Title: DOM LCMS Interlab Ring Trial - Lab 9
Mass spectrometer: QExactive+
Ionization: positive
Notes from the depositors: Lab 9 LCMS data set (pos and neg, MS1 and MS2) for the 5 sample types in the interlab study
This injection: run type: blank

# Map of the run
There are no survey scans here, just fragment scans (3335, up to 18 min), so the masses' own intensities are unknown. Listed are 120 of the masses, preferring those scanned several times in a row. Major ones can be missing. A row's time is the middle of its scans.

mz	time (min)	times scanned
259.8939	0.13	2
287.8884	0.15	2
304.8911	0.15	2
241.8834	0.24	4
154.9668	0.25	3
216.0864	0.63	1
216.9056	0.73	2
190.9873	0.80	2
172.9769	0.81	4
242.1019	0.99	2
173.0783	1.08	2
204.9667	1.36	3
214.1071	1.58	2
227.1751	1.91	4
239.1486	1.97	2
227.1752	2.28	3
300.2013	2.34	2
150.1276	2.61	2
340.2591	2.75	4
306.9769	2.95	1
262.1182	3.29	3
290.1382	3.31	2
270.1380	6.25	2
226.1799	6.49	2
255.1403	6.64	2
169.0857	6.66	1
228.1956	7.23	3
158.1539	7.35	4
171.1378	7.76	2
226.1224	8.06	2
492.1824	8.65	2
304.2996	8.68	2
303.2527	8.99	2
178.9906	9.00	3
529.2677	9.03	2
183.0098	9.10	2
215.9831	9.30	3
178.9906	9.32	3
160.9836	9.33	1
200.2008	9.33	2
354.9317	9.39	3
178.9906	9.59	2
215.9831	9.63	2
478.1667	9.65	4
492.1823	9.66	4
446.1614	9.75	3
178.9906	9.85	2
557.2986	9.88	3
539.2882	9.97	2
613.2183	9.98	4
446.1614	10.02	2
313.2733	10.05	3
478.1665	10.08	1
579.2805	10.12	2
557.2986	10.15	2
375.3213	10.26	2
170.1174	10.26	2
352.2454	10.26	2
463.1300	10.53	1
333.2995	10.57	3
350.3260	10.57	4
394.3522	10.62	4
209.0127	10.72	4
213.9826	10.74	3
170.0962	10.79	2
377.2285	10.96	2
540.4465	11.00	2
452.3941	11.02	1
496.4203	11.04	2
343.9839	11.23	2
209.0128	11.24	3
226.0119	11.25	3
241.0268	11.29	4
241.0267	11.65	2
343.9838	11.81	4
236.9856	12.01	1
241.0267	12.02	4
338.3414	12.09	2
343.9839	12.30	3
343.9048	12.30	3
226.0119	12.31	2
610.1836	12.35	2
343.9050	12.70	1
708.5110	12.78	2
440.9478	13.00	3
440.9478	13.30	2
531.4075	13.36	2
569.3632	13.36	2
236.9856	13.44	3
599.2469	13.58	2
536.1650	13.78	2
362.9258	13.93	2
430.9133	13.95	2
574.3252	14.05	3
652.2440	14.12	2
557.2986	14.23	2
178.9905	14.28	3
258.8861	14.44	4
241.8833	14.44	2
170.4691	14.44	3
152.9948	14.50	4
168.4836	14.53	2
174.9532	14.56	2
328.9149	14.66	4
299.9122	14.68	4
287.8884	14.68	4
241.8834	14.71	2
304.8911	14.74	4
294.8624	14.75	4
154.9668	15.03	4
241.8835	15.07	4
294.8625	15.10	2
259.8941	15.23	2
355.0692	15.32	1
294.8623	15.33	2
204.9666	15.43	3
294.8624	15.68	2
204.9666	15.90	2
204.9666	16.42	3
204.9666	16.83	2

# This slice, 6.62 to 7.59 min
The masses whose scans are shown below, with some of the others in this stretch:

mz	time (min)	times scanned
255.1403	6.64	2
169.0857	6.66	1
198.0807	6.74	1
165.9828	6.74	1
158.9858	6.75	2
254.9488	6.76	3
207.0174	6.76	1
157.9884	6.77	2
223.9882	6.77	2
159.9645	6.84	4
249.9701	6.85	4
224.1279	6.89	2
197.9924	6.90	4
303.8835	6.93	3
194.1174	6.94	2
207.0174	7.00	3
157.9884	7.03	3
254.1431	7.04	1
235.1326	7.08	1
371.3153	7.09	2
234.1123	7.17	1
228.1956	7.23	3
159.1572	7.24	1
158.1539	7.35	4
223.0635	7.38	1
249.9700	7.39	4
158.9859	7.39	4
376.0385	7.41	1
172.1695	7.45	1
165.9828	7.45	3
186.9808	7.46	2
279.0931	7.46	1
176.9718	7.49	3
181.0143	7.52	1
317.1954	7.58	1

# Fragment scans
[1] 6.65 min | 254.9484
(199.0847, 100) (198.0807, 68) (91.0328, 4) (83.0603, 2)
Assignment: Reads as inorganic or metal-containing ion. A better scan would help confirm this.

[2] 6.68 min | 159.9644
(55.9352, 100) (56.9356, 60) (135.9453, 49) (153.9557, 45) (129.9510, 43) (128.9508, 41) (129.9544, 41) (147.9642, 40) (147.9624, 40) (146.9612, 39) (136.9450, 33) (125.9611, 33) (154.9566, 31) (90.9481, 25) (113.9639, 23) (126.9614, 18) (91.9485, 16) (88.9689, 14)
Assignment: Reads as inorganic or metal-containing ion.

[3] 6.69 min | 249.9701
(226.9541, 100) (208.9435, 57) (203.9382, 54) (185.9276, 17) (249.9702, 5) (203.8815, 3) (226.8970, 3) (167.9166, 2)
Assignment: Reads as inorganic or metal-containing ion.

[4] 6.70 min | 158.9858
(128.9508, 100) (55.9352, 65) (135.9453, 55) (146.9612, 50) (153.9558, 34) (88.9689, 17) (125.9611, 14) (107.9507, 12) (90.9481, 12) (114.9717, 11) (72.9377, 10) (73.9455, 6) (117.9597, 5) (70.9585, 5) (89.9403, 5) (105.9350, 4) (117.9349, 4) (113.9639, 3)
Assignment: Reads as inorganic or metal-containing ion.

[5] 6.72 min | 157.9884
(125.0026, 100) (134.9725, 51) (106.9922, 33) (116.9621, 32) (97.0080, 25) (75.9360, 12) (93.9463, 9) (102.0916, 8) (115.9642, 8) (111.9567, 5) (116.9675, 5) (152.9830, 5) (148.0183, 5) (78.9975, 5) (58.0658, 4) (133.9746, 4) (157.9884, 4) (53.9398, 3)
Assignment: Likely calcium adduct ion: CaC5H5NONa+.

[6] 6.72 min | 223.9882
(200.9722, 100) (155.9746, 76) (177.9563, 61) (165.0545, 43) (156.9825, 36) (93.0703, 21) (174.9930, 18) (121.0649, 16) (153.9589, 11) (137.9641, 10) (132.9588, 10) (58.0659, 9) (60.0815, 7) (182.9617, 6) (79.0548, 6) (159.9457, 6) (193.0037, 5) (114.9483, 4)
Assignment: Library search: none. No formula scored well.

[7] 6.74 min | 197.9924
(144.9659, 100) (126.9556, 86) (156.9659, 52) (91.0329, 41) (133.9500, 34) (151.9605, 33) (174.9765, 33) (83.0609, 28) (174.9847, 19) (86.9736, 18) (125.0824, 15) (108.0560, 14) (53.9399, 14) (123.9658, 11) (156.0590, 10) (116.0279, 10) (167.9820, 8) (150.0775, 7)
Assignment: Reads as inorganic or metal-containing ion.

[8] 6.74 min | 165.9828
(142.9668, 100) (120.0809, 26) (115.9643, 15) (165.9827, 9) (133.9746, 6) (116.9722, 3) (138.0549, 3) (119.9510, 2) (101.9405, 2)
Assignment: Reads as inorganic or metal-containing ion.

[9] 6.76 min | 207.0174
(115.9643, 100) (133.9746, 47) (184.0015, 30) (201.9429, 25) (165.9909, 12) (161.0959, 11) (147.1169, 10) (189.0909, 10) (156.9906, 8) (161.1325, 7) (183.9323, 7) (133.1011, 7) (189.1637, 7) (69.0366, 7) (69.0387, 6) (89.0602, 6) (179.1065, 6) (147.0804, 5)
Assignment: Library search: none. No formula scored well.

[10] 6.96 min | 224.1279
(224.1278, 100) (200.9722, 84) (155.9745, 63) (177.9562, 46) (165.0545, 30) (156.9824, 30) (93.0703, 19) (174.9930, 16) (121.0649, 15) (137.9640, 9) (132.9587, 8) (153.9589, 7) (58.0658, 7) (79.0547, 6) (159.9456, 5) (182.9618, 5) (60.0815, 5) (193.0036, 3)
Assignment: Tentative composition C12H18NO3+. Some main peaks are unassigned, so the spectrum may be mixed.

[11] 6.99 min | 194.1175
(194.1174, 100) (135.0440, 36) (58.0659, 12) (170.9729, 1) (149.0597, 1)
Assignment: [M]+ of C11H16NO2; a weak lead is (4-carboxyphenyl)methyl-trimethylazanium, C[N+](C)(C)Cc1ccc(C(=O)O)cc1 or something close to it.
Fragment ions:
58.0659 = C3H8N+
135.0440 = C8H7O2+ (loss of C3H9N)
194.1174 = C11H16NO2+ precursor
Structure candidates for C11H16NO2 [M]+, most likely first:
(4-carboxyphenyl)methyl-trimethylazanium, C[N+](C)(C)Cc1ccc(C(=O)O)cc1 (35%)
(3-carboxyphenyl)methyl-trimethylazanium, C[N+](C)(C)Cc1cccc(C(=O)O)c1 (6%)
other (59%)

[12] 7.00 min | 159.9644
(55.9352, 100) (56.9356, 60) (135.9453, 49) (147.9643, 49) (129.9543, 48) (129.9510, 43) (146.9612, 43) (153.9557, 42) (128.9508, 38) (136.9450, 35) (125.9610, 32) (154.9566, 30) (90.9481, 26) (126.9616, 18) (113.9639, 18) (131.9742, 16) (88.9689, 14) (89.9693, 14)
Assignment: Reads as inorganic or metal-containing ion.

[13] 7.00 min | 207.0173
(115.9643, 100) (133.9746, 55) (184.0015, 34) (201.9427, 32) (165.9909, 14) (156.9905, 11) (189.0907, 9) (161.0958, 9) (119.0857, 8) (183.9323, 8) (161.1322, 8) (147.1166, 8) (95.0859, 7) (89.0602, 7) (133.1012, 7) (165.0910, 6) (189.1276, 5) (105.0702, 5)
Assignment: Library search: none. No formula scored well.

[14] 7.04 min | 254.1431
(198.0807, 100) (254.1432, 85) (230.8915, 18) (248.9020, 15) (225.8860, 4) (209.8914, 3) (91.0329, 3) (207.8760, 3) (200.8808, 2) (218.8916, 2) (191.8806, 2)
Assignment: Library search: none. No formula scored well. Mass differences fit C4H8 to 198.0807.

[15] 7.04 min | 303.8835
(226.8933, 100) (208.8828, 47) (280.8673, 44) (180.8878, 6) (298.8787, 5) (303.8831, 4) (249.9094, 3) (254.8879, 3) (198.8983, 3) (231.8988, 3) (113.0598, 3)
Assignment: Reads as inorganic or metal-containing ion.

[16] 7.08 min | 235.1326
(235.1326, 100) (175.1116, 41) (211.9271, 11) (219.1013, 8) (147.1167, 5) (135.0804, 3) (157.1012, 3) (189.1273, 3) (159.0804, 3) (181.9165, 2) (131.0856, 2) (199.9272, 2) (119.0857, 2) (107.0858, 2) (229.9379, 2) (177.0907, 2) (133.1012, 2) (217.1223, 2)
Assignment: The ion is C14H19O3+.
Fragment ions:
107.0858 = C8H11+
119.0857 = C9H11+
131.0856 = C10H11+
133.1012 = C10H13+
135.0804 = C9H11O+
147.1167 = C11H15+ (loss of C3H4O3)
157.1012 = C12H13+ (loss of C2H6O3)
159.0804 = C11H11O+ (loss of C3H8O2)
175.1116 = C12H15O+ (loss of C2H4O2)
177.0907 = C11H13O2+ (loss of C3H6O)
189.1273 = C13H17O+ (loss of CH2O2)
217.1223 = C14H17O2+ (loss of H2O)
219.1013 = C13H15O3+ (loss of CH4)
235.1326 = C14H19O3+ precursor

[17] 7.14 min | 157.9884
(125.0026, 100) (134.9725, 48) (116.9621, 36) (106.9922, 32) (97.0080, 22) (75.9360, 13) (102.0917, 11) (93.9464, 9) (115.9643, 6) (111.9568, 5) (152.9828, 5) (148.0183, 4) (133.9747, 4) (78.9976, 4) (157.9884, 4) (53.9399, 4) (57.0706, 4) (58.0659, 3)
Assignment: Likely calcium adduct ion: CaC5H5NONa+.

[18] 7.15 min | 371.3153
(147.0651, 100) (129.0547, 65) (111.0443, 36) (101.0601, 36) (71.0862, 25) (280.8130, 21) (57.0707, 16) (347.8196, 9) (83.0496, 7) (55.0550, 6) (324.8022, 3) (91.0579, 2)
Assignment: [M+H]+ of C22H42O4; probably Di(2-ethylhexyl) adipate, CCCCC(CC)COC(=O)CCCCC(=O)OCC(CC)CCCC or a near isomer. Likely class: Fatty Acyls.
Fragment ions:
55.0550 = C4H7+
57.0707 = C4H9+
71.0862 = C5H11+
83.0496 = C5H7O+
101.0601 = C5H9O2+
111.0443 = C6H7O2+
129.0547 = C6H9O3+
147.0651 = C6H11O4+
Structure candidates for C22H42O4 [M+H]+, most likely first:
Di(2-ethylhexyl) adipate, CCCCC(CC)COC(=O)CCCCC(=O)OCC(CC)CCCC (44%)
other (56%)

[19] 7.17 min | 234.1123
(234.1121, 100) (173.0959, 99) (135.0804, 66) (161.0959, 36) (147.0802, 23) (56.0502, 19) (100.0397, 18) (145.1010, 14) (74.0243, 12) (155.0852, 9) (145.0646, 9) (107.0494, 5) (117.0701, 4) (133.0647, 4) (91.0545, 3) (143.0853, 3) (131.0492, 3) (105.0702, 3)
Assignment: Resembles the [M+H]+ spectrum of Metaxalone (Cc1cc(C)cc(OCC2CNC(=O)O2)c1, m/z 222.1125); the precursor differs by +C. 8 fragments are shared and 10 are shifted. Likely C13H15NO3, observed as [M+H]+. The link is tentative.
Fragment ions:
56.0502 = C3H6N+
74.0243 = C2H4NO2+
91.0545 = C7H7+
100.0397 = C4H6NO2+
105.0702 = C8H9+
107.0494 = C7H7O+
117.0701 = C9H9+
131.0492 = C9H7O+
135.0804 = C9H11O+ (loss of C4H5NO2)
143.0853 = C11H11+ (loss of C2H5NO3)
145.0646 = C10H9O+ (loss of C3H7NO2)
145.1010 = C11H13+ (loss of C2H3NO3)
147.0802 = C10H11O+ (loss of C3H5NO2)
155.0852 = C12H11+ (loss of CH5NO3)
161.0959 = C11H13O+ (loss of C2H3NO2)
173.0959 = C12H13O+ (loss of CH3NO2)
234.1121 = C13H16NO3+ precursor

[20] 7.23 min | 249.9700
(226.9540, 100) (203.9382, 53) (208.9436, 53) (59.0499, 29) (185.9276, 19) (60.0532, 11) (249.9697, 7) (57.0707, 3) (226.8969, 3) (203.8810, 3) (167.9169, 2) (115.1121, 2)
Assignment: Reads as inorganic or metal-containing ion.

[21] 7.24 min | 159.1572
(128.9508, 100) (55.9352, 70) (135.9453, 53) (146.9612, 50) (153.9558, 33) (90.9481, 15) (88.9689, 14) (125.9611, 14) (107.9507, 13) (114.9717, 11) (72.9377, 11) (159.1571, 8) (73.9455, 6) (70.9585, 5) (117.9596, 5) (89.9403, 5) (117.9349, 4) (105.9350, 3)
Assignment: Tentative composition C9H20NO+. What was isolated is the M+1 isotope of that ion.

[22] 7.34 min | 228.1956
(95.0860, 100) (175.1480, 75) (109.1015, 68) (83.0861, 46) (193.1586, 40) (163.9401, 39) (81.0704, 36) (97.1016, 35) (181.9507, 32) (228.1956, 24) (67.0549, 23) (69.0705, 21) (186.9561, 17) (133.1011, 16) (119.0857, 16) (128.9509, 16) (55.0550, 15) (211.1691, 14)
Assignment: The ion is C13H26NO2+. Likely class: Fatty Acyls.
Fragment ions:
55.0550 = C4H7+
67.0549 = C5H7+
69.0705 = C5H9+
81.0704 = C6H9+
83.0861 = C6H11+
95.0860 = C7H11+
97.1016 = C7H13+
109.1015 = C8H13+
119.0857 = C9H11+
133.1011 = C10H13+
175.1480 = C13H19+ (loss of 2 H2O + NH3)
193.1586 = C13H21O+ (loss of H2O + NH3)
211.1691 = C13H23O2+ (loss of NH3)
228.1956 = C13H26NO2+ precursor

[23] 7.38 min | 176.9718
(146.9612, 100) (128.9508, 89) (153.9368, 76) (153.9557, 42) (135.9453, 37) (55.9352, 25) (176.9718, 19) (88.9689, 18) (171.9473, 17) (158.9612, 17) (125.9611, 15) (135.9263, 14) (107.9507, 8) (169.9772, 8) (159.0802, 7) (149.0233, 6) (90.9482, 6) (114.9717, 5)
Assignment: Reads as inorganic or metal-containing ion.

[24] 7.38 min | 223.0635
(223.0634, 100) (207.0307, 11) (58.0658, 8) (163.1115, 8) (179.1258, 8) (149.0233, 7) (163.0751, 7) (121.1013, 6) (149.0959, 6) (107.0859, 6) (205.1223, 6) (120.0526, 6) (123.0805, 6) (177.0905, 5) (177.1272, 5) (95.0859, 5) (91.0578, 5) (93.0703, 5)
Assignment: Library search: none. No formula scored well.

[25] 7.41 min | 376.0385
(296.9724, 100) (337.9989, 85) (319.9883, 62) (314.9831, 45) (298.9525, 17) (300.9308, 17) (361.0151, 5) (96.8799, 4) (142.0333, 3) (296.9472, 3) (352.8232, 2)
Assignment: Reads as inorganic or metal-containing ion.

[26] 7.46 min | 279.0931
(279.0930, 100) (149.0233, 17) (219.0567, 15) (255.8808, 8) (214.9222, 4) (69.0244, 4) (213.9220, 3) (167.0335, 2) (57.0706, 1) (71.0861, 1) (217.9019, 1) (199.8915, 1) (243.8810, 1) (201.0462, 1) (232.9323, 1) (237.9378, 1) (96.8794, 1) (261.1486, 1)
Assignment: Tentative composition C18H16OP+. This spectrum alone may not be enough to confirm it.

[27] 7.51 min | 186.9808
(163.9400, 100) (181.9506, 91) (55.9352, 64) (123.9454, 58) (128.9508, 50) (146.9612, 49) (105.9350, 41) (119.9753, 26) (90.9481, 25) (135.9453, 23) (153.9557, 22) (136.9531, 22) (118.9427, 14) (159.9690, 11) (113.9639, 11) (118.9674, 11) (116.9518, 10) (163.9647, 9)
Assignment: Reads as inorganic or metal-containing ion.

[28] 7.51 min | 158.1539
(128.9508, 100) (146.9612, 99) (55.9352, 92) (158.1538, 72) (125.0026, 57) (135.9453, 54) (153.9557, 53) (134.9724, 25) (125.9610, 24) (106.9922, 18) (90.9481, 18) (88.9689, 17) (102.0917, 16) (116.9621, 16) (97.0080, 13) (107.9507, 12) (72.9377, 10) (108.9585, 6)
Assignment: Tentative composition C9H20NO+. A better scan would help confirm this. Some main peaks are unassigned, so the spectrum may be mixed.

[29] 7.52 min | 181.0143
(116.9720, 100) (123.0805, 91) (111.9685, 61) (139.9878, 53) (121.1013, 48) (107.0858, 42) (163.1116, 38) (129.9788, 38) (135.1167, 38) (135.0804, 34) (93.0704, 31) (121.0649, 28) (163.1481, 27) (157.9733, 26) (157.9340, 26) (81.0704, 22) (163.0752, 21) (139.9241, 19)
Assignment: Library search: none. No formula scored well.

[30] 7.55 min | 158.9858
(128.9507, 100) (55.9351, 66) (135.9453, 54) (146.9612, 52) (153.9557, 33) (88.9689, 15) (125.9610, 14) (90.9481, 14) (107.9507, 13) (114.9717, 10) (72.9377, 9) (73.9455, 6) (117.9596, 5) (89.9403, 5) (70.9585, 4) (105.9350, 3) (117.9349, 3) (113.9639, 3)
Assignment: Reads as inorganic or metal-containing ion.

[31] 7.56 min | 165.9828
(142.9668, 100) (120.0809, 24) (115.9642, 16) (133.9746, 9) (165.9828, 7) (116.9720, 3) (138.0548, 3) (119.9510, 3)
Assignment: Reads as inorganic or metal-containing ion.

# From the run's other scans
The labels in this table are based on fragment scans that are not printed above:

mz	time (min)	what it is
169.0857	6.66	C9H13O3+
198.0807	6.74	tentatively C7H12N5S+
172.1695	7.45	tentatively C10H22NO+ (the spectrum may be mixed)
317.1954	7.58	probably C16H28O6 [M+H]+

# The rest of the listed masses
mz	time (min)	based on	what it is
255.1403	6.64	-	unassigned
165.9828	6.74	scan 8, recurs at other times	probably an inorganic or metal-containing ion (perhaps background, or a peak's tail)
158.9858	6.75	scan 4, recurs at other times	probably an inorganic or metal-containing ion (perhaps background, or a peak's tail)
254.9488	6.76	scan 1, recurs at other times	probably an inorganic or metal-containing ion (perhaps background, or a peak's tail)
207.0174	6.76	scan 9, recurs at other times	unassigned (perhaps background, or a peak's tail)
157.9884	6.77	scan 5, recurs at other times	probably a calcium adduct ion (perhaps background, or a peak's tail)
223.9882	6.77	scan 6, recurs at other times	unassigned (perhaps background, or a peak's tail)
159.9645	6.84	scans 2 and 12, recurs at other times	probably an inorganic or metal-containing ion (perhaps background, or a peak's tail)
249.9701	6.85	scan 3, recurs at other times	probably an inorganic or metal-containing ion (perhaps background, or a peak's tail)
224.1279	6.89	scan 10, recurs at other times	tentatively C12H18NO3+ (the spectrum may be mixed) (perhaps background, or a peak's tail)
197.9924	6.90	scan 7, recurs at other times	probably an inorganic or metal-containing ion (perhaps background, or a peak's tail)
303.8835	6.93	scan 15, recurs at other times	probably an inorganic or metal-containing ion (perhaps background, or a peak's tail)
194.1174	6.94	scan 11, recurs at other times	tentatively (4-carboxyphenyl)methyl-trimethylazanium or an isomer, C11H16NO2 [M]+, usually a lab contaminant (perhaps background, or a peak's tail)
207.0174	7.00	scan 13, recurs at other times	unassigned (perhaps background, or a peak's tail)
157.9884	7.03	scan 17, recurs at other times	probably a calcium adduct ion (perhaps background, or a peak's tail)
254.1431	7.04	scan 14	unassigned
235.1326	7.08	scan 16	C14H19O3+
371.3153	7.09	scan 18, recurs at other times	likely Di(2-ethylhexyl) adipate or an isomer, C22H42O4 [M+H]+, usually a lab contaminant (perhaps background, or a peak's tail)
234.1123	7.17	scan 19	probably C13H15NO3 [M+H]+
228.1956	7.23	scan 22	C13H26NO2+
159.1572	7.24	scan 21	perhaps an isotope peak of C9H20NO+
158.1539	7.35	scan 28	tentatively C9H20NO+ (the spectrum may be mixed)
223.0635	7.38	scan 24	unassigned
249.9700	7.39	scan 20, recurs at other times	probably an inorganic or metal-containing ion (perhaps background, or a peak's tail)
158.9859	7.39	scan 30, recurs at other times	probably an inorganic or metal-containing ion (perhaps background, or a peak's tail)
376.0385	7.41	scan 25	probably an inorganic or metal-containing ion
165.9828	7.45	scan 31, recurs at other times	probably an inorganic or metal-containing ion (perhaps background, or a peak's tail)
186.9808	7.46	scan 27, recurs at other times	probably an inorganic or metal-containing ion (perhaps background, or a peak's tail)
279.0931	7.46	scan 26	tentatively C18H16OP+
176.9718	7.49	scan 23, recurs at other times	probably an inorganic or metal-containing ion (perhaps background, or a peak's tail)
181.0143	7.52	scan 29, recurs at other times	unassigned (perhaps background, or a peak's tail)